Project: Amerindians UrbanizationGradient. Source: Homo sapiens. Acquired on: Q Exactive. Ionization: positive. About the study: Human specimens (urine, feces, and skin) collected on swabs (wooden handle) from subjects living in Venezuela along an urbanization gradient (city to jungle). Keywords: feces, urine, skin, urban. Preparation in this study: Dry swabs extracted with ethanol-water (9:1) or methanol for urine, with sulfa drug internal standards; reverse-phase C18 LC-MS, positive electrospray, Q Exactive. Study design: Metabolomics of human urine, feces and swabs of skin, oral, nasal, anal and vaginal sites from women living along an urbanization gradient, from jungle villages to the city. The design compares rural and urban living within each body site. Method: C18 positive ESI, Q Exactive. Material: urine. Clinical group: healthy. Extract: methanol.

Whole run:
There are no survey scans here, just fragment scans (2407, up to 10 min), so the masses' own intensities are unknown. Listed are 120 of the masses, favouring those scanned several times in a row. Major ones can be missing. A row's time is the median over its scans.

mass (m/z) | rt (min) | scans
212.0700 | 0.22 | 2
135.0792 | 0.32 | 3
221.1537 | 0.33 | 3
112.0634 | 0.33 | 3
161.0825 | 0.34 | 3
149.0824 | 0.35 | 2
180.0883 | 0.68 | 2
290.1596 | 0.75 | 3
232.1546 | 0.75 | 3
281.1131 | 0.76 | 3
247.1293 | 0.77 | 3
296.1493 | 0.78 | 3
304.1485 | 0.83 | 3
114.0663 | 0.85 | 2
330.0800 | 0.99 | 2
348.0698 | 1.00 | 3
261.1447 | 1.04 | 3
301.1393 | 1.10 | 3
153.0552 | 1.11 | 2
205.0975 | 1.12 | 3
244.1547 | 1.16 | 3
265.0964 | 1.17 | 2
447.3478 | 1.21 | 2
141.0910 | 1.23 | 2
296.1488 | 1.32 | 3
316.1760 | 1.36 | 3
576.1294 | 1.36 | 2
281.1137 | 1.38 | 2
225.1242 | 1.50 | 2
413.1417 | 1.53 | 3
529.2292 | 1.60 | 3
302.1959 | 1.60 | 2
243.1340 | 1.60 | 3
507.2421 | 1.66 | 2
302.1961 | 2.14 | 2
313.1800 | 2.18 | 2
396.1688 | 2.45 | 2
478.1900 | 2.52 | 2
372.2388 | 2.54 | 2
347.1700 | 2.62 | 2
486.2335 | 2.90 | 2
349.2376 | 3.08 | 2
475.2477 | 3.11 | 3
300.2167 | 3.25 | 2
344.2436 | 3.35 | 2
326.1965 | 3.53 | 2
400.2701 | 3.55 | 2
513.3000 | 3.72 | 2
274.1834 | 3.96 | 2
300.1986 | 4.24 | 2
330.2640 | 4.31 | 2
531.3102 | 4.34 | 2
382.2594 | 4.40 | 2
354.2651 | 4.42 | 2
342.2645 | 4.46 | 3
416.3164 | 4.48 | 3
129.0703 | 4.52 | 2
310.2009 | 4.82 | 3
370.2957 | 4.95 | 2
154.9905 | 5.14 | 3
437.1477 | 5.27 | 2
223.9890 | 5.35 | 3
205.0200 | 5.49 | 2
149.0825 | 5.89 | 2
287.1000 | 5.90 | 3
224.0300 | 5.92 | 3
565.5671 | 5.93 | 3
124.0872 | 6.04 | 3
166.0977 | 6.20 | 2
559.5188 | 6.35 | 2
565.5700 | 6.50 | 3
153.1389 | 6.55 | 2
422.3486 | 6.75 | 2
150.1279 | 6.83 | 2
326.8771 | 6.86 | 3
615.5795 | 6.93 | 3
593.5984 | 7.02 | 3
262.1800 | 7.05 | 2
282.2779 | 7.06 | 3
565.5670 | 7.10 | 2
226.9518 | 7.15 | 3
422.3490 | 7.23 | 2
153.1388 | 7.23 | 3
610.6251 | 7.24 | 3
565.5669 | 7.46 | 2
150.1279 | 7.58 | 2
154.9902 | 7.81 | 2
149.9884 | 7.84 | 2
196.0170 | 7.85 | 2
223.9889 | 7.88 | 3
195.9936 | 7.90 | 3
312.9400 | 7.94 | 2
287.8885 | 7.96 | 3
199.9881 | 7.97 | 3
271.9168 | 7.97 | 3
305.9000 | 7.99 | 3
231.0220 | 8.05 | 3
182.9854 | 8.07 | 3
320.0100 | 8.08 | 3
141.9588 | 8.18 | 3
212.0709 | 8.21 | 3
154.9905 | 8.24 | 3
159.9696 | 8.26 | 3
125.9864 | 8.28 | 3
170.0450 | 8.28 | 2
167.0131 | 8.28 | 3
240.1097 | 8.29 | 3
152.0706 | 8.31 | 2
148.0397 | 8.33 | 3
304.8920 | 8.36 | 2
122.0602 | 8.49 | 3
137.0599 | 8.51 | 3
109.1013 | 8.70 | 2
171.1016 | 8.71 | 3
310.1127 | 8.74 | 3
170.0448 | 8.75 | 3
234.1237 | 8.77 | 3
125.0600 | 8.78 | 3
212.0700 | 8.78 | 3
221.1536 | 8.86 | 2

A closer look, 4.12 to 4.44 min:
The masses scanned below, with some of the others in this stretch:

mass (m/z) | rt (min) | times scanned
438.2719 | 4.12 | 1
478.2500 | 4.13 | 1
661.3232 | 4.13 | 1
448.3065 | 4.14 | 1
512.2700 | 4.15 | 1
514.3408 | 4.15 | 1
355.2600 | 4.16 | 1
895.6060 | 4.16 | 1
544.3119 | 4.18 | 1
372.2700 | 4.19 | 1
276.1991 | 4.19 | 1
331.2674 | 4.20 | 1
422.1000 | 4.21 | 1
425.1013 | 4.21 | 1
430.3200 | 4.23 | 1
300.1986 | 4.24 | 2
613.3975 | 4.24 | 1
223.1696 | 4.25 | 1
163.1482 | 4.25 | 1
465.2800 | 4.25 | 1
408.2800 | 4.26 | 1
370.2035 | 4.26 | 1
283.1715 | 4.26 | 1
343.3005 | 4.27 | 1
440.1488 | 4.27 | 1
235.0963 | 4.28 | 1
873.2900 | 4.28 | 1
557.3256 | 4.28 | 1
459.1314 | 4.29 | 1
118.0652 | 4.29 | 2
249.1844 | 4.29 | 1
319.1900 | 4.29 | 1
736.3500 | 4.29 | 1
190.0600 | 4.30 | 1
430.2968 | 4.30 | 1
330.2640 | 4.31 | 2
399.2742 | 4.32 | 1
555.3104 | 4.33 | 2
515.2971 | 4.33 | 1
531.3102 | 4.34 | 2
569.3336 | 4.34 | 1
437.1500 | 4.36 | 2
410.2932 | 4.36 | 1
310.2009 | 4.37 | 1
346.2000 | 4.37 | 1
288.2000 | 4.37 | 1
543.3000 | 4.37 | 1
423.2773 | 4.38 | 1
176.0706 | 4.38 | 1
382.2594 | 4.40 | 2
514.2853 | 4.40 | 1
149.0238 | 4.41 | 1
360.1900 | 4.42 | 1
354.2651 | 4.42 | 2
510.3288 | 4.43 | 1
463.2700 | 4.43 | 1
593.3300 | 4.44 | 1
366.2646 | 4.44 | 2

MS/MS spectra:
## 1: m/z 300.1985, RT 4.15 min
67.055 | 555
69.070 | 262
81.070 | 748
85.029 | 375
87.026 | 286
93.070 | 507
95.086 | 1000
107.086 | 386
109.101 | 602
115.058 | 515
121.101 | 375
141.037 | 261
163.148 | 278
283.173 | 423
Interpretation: Ion formula probably C16H30NO2S+.
Assigned peaks:
  67.055 = C5H7+
  69.070 = C5H9+
  81.070 = C6H9+
  85.029 = C4H5O2+
  87.026 = C4H7S+
  93.070 = C7H9+
  95.086 = C7H11+
  107.086 = C8H11+
  109.101 = C8H13+
  115.058 = C6H11S+
  121.101 = C9H13+
  141.037 = C7H9OS+
  163.148 = C12H19+
  283.173 = C16H27O2S+ (NH3 lost)

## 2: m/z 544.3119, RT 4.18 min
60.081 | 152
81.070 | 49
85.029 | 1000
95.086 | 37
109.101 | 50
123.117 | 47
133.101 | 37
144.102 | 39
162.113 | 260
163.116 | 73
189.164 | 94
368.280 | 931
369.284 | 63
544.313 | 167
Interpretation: C27H46NO10+; most likely C27H45NO10 as [M+H]+. No structure assigned.
Assigned peaks:
  60.081 = C3H10N+
  81.070 = C6H9+
  85.029 = C4H5O2+
  109.101 = C8H13+
  123.117 = C9H15+
  162.113 = C7H16NO3+
  189.164 = C14H21+
  368.280 = C21H38NO4+
  544.313 = precursor

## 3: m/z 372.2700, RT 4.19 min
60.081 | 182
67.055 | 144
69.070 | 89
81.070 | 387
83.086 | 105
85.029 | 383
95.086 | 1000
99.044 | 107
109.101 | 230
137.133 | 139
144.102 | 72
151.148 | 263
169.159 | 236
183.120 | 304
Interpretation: Low-mass fragments fit 169.159 C11H21O+, 151.148 C11H19+, 137.133 C10H17+, 109.101 C8H13+, 99.044 C5H7O2+, 95.086 C7H11+, 85.029 C4H5O2+, 83.086 C6H11+, 81.070 C6H9+, 69.070 C5H9+, 67.055 C5H7+, 60.081 C3H10N+.

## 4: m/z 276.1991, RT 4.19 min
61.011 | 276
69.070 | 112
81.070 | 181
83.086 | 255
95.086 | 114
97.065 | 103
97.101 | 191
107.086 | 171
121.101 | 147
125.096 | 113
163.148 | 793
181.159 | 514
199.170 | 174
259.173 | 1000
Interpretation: Losses from the precursor: NH3 to 259.173. Candidate ion formulas, none certain: C14H30NO2S+, score 0.84. The first would be C14H29NO2S as [M+H]+. If C14H30NO2S+: fragments: 259.173 C14H27O2S+, 199.170 C12H23O2+, 181.159 C12H21O+, 163.148 C12H19+, 125.096 C8H13O+, 121.101 C9H13+, 107.086 C8H11+, 97.101 C7H13+, 97.065 C6H9O+, 95.086 C7H11+, 83.086 C6H11+, 81.070 C6H9+, 69.070 C5H9+, 61.011 C2H5S+.

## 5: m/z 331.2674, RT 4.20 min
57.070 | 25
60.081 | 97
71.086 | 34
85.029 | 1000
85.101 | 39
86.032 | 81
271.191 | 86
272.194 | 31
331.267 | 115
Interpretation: Composition C18H36NO4+; not identified further. The selected precursor is its M+1 isotope peak.

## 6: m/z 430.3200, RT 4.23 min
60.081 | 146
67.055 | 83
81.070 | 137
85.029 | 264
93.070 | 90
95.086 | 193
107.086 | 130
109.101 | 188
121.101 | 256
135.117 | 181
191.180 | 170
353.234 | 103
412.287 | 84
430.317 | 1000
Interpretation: C23H44NO6+; most likely C23H43NO6 as [M+H]+. No structure assigned. Likely class: Fatty Acyls.
Assigned peaks:
  60.081 = C3H10N+
  67.055 = C5H7+
  81.070 = C6H9+
  85.029 = C4H5O2+
  93.070 = C7H9+
  95.086 = C7H11+
  107.086 = C8H11+
  109.101 = C8H13+
  121.101 = C9H13+
  135.117 = C10H15+
  191.180 = C14H23+
  353.234 = C20H33O5+
  430.317 = precursor

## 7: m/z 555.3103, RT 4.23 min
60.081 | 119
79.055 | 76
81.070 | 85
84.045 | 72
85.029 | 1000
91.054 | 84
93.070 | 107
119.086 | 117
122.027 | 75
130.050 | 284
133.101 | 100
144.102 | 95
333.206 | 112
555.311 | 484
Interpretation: Low-mass fragments fit 144.102 C7H14NO2+, 133.101 C10H13+, 130.050 C5H8NO3+, 119.086 C9H11+, 93.070 C7H9+, 91.054 C7H7+, 85.029 C4H5O2+, 84.045 C4H6NO+, 81.070 C6H9+, 79.055 C6H7+, 60.081 C3H10N+. Candidate ion formulas, none certain: C28H47N2O7S+, score 0.27.

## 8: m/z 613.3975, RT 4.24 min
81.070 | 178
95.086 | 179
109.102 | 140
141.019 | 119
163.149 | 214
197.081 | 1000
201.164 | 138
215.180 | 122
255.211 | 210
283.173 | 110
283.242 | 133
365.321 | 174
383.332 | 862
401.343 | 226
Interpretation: C33H57O10+; most likely C33H56O10 as [M+H]+. No structure assigned.
Assigned peaks:
  81.070 = C6H9+
  95.086 = C7H11+
  109.102 = C8H13+
  141.019 = C6H5O4+
  163.149 = C12H19+
  197.081 = C10H13O4+
  201.164 = C15H21+
  215.180 = C16H23+
  255.211 = C19H27+
  283.242 = C21H31+
  383.332 = C27H43O+
  401.343 = C27H45O2+

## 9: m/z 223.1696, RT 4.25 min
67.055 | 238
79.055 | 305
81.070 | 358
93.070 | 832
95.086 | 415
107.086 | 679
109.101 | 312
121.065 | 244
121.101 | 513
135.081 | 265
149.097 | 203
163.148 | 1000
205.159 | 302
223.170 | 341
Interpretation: Composition C14H23O2+; not identified further.
Assigned peaks:
  67.055 = C5H7+
  79.055 = C6H7+
  81.070 = C6H9+
  93.070 = C7H9+
  95.086 = C7H11+
  107.086 = C8H11+
  109.101 = C8H13+
  121.065 = C8H9O+
  121.101 = C9H13+
  135.081 = C9H11O+ (C5H12O lost)
  149.097 = C10H13O+ (C4H10O lost)
  163.148 = C12H19+ (C2H4O2 lost)
  205.159 = C14H21O+ (H2O lost)
  223.170 = precursor

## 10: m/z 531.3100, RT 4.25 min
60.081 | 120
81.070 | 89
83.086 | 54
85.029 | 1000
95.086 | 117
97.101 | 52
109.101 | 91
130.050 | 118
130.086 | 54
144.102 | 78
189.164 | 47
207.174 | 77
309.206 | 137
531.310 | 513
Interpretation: Low-mass fragments fit 144.102 C7H14NO2+, 130.086 C6H12NO2+, 130.050 C5H8NO3+, 109.101 C8H13+, 97.101 C7H13+, 95.086 C7H11+, 85.029 C4H5O2+, 83.086 C6H11+, 81.070 C6H9+, 60.081 C3H10N+. Candidate ion formulas, none certain: C26H47N2O7S+, score 0.45.

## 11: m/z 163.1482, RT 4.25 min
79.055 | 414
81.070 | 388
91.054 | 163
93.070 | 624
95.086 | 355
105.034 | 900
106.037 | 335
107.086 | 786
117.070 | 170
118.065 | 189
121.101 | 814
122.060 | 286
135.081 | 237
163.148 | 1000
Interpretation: Composition C12H19+; not identified further.
Assigned peaks:
  79.055 = C6H7+ (C6H12 lost)
  81.070 = C6H9+ (C6H10 lost)
  91.054 = C7H7+ (C5H12 lost)
  93.070 = C7H9+ (C5H10 lost)
  95.086 = C7H11+ (C5H8 lost)
  107.086 = C8H11+ (C4H8 lost)
  121.101 = C9H13+ (C3H6 lost)
  163.148 = precursor

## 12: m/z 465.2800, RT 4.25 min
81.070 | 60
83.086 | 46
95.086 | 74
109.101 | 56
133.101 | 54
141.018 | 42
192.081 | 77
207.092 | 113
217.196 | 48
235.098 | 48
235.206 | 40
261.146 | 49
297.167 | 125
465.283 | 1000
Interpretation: Low-mass fragments fit 133.101 C10H13+, 109.101 C8H13+, 95.086 C7H11+, 83.086 C6H11+, 81.070 C6H9+. Candidate ion formulas, none certain: C21H41N2O9+, score 0.14.

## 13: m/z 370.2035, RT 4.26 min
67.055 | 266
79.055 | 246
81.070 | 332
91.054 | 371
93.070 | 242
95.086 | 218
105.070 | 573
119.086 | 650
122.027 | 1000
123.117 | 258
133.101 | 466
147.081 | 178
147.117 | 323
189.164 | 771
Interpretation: C19H32NO4S+; most likely C19H31NO4S as [M+H]+. No structure assigned.
Assigned peaks:
  67.055 = C5H7+
  79.055 = C6H7+
  81.070 = C6H9+
  91.054 = C7H7+
  93.070 = C7H9+
  95.086 = C7H11+
  105.070 = C8H9+
  119.086 = C9H11+
  122.027 = C3H8NO2S+
  123.117 = C9H15+
  133.101 = C10H13+
  147.081 = C10H11O+
  147.117 = C11H15+
  189.164 = C14H21+
Possible structures for C19H31NO4S [M+H]+ (probability):
  CCCCCCCC=CC=CC=CC(CC(=O)O)SCC(N)C(=O)O (in silico) 14%
  other 86%

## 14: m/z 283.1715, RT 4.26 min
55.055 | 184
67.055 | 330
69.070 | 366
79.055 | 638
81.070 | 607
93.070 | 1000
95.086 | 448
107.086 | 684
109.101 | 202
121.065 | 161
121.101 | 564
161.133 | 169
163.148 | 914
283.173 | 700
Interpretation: Low-mass fragments fit 163.148 C12H19+, 161.133 C12H17+, 121.101 C9H13+, 121.065 C8H9O+, 109.101 C8H13+, 107.086 C8H11+, 95.086 C7H11+, 93.070 C7H9+, 81.070 C6H9+, 79.055 C6H7+, 69.070 C5H9+, 67.055 C5H7+, 55.055 C4H7+. Candidate ion formulas, none certain: C16H27O2S+, score 0.44.

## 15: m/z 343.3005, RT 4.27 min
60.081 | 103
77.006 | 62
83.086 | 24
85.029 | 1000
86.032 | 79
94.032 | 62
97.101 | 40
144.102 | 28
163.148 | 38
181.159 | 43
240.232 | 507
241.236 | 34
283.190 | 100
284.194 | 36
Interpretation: Low-mass fragments fit 85.029 C4H5O2+, 60.081 C3H10N+.

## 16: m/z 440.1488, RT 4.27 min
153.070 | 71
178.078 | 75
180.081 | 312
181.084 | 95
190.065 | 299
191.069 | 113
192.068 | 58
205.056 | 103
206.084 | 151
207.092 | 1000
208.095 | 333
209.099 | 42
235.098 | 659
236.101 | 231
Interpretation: Candidate ion formulas, none certain: C19H26N3O7S+, score 0.40.

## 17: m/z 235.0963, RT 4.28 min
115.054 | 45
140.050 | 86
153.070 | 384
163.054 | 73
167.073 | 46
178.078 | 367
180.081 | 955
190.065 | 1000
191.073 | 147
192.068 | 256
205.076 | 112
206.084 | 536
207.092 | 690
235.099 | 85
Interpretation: C14H11N4+; most likely C14H10N4 as [M+H]+. No structure assigned.

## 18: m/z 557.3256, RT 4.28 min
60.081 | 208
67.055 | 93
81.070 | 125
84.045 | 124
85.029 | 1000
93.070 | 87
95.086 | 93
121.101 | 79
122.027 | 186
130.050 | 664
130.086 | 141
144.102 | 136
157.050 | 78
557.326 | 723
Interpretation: Low-mass fragments fit 130.050 C5H8NO3+, 121.101 C9H13+, 95.086 C7H11+, 93.070 C7H9+, 85.029 C4H5O2+, 84.045 C4H6NO+, 81.070 C6H9+, 67.055 C5H7+, 60.081 C3H10N+. Candidate ion formulas, none certain: C28H49N2O7S+, score 0.13.

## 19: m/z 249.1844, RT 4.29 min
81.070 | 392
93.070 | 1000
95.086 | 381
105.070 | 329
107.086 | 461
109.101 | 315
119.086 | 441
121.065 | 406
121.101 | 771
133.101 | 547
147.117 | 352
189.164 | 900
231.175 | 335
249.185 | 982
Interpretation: Composition C16H25O2+; not identified further.
Assigned peaks:
  81.070 = C6H9+
  93.070 = C7H9+
  95.086 = C7H11+
  105.070 = C8H9+
  107.086 = C8H11+
  109.101 = C8H13+
  119.086 = C9H11+
  121.065 = C8H9O+
  121.101 = C9H13+
  133.101 = C10H13+
  147.117 = C11H15+
  189.164 = C14H21+ (C2H4O2 lost)
  231.175 = C16H23O+ (H2O lost)
  249.185 = precursor

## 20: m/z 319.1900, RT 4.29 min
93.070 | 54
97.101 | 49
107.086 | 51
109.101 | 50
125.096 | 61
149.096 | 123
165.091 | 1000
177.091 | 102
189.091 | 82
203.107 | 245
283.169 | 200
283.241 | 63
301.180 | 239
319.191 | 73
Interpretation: Composition C19H27O4+; not identified further.
Assigned peaks:
  93.070 = C7H9+
  97.101 = C7H13+
  107.086 = C8H11+
  109.101 = C8H13+
  125.096 = C8H13O+
  149.096 = C10H13O+
  165.091 = C10H13O2+
  177.091 = C11H13O2+
  189.091 = C12H13O2+
  203.107 = C13H15O2+
  283.169 = C19H23O2+ (2 H2O lost)
  301.180 = C19H25O3+ (H2O lost)
  319.191 = precursor

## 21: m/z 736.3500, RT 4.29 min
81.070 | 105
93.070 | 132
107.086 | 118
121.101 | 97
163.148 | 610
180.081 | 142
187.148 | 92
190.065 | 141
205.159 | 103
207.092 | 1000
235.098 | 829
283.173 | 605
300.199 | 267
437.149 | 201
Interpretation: Low-mass fragments fit 163.148 C12H19+, 121.101 C9H13+, 107.086 C8H11+, 93.070 C7H9+, 81.070 C6H9+.

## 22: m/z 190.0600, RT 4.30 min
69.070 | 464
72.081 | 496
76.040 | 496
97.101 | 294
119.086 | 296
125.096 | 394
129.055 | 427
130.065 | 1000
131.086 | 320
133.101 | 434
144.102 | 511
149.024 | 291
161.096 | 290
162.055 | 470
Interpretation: Low-mass fragments fit 129.055 C6H9O3+, 119.086 C9H11+, 69.070 C5H9+.

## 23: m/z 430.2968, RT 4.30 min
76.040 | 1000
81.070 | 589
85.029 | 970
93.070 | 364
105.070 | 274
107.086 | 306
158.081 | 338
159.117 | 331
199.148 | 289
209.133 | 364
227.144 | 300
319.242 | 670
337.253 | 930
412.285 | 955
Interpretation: [M+H-2H2O]+ of C26H43NO6, probably glycohyocholic acid, CC(CCC(=O)NCC(=O)O)C1CCC2C3C(O)C(O)C4CC(O)CCC4(C)C3CCC12C.
Assigned peaks:
  76.040 = C2H6NO2+
  81.070 = C6H9+
  85.029 = C4H5O2+
  93.070 = C7H9+
  105.070 = C8H9+
  107.086 = C8H11+
  158.081 = C7H12NO3+
  159.117 = C12H15+
  199.148 = C15H19+
  209.133 = C16H17+
  227.144 = C16H19O+
  319.242 = C24H31+
  337.253 = C24H33O+ (C2H7NO3 lost)
  412.285 = C26H38NO3+ (H2O lost)
Possible structures for C26H43NO6 [M+H-2H2O]+ (probability):
  glycohyocholic acid, CC(CCC(=O)NCC(=O)O)C1CCC2C3C(O)C(O)C4CC(O)CCC4(C)C3CCC12C 84%
  other 16%

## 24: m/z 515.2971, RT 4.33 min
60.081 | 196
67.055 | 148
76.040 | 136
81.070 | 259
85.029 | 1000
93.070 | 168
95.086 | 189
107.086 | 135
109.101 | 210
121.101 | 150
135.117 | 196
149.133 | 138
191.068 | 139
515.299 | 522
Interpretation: Ion formula probably C28H44NaO7+. Another ion of the same compound would help confirm this.
Assigned peaks:
  67.055 = C5H7+
  81.070 = C6H9+
  85.029 = C4H5O2+
  93.070 = C7H9+
  95.086 = C7H11+
  107.086 = C8H11+
  109.101 = C8H13+
  121.101 = C9H13+
  135.117 = C10H15+
  149.133 = C11H17+
  191.068 = C9H12NaO3+
  515.299 = precursor

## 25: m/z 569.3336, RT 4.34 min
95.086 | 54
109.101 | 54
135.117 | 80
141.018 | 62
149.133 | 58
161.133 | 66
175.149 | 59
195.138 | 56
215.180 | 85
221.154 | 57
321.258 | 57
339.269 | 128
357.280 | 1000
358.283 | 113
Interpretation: [M+H]+ of C30H48O10; probably CC(CCC(=O)O)C1CCC2C3C(O)CC4CC(OC5OC(C(=O)O)C(O)C(O)C5O)CCC4(C)C3CCC12C or a near isomer.
Assigned peaks:
  95.086 = C7H11+
  109.101 = C8H13+
  135.117 = C10H15+
  141.018 = C6H5O4+
  149.133 = C11H17+
  161.133 = C12H17+
  175.149 = C13H19+
  195.138 = C12H19O2+
  215.180 = C16H23+
  221.154 = C14H21O2+
  339.269 = C24H35O+
  357.280 = C24H37O2+

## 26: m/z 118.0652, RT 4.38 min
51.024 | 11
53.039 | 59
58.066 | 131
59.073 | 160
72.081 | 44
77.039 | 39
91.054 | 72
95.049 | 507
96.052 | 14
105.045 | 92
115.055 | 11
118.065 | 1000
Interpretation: Composition C8H8N+; not identified further.

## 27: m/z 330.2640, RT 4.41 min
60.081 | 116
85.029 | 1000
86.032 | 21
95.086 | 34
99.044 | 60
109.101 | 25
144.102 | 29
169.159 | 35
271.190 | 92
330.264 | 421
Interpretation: CAR 11:0, C18H35NO4, [M+H]+; acylcarnitine by its class-specific fragments.
Assigned peaks:
  60.081 = C3H10N+
  85.029 = C4H5O2+
  99.044 = C5H7O2+
  271.190 = C15H27O4+ (C3H9N lost)
  330.264 = precursor

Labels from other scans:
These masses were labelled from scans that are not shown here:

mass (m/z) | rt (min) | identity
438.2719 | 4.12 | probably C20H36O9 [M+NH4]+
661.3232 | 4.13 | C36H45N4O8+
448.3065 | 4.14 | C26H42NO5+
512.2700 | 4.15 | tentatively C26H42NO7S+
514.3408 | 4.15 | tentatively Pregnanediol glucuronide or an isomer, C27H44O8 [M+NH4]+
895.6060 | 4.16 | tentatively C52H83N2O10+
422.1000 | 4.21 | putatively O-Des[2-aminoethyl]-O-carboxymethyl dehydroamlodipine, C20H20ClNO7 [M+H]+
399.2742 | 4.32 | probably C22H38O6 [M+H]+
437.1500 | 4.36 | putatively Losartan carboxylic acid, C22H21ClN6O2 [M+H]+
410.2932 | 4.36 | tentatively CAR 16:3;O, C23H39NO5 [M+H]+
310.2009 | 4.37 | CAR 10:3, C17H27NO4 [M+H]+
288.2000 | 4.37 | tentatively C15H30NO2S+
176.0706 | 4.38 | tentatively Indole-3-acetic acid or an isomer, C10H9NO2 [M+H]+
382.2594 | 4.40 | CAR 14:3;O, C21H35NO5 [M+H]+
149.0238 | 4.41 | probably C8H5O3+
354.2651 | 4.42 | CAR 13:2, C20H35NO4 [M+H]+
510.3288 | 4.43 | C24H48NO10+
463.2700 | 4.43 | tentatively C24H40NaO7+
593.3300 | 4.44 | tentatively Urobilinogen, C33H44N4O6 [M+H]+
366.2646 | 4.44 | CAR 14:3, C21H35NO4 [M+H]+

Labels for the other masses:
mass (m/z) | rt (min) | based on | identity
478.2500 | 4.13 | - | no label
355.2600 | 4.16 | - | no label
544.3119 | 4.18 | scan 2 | probably C27H45NO10 [M+H]+
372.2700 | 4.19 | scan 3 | no label
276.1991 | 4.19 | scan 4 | no label
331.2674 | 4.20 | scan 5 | perhaps an isotope peak of C18H36NO4+
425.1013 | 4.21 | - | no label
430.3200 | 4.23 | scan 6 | probably C23H43NO6 [M+H]+
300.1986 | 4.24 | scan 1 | tentatively C16H30NO2S+
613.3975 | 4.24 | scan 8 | probably C33H56O10 [M+H]+
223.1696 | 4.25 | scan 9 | C14H23O2+
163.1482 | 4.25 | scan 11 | C12H19+
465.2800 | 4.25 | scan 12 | no label
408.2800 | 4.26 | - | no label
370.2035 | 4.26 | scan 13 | probably C19H31NO4S [M+H]+
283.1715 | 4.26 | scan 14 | no label
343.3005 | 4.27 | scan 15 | no label
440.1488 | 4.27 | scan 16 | no label
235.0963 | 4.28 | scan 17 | probably C14H10N4 [M+H]+
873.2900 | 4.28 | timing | probably [2M+H]+ of the molecule that gives 437.1500 (putatively Losartan carboxylic acid)
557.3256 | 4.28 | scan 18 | no label
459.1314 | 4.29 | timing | probably [M+Na]+ of the molecule that gives 437.1500 (putatively Losartan carboxylic acid)
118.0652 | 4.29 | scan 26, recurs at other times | probably C8H8N+ (perhaps background, or a peak's tail)
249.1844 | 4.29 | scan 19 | C16H25O2+
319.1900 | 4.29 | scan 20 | C19H27O4+
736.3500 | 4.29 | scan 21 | no label
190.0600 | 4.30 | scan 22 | no label
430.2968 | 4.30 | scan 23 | likely glycohyocholic acid, C26H43NO6 [M+H-2H2O]+
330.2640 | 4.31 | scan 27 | CAR 11:0, C18H35NO4 [M+H]+
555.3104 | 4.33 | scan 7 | no label
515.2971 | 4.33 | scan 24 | tentatively C28H44NaO7+
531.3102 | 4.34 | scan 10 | no label
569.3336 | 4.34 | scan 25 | likely CC(CCC(=O)O)C1CCC2C3C(O)CC4CC(OC5OC(C(=O)O)C(O)C(O)C5O)CCC4(C)C3CCC12C or an isomer, C30H48O10 [M+H]+
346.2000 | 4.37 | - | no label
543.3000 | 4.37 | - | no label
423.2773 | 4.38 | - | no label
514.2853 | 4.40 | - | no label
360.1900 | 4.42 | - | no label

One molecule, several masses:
- At 4.36 min, 3 masses probably come from one molecule, putatively Losartan carboxylic acid (C22H21ClN6O2): 437.1500 [M+H]+, 459.1314 [M+Na]+ and 873.2900 [2M+H]+.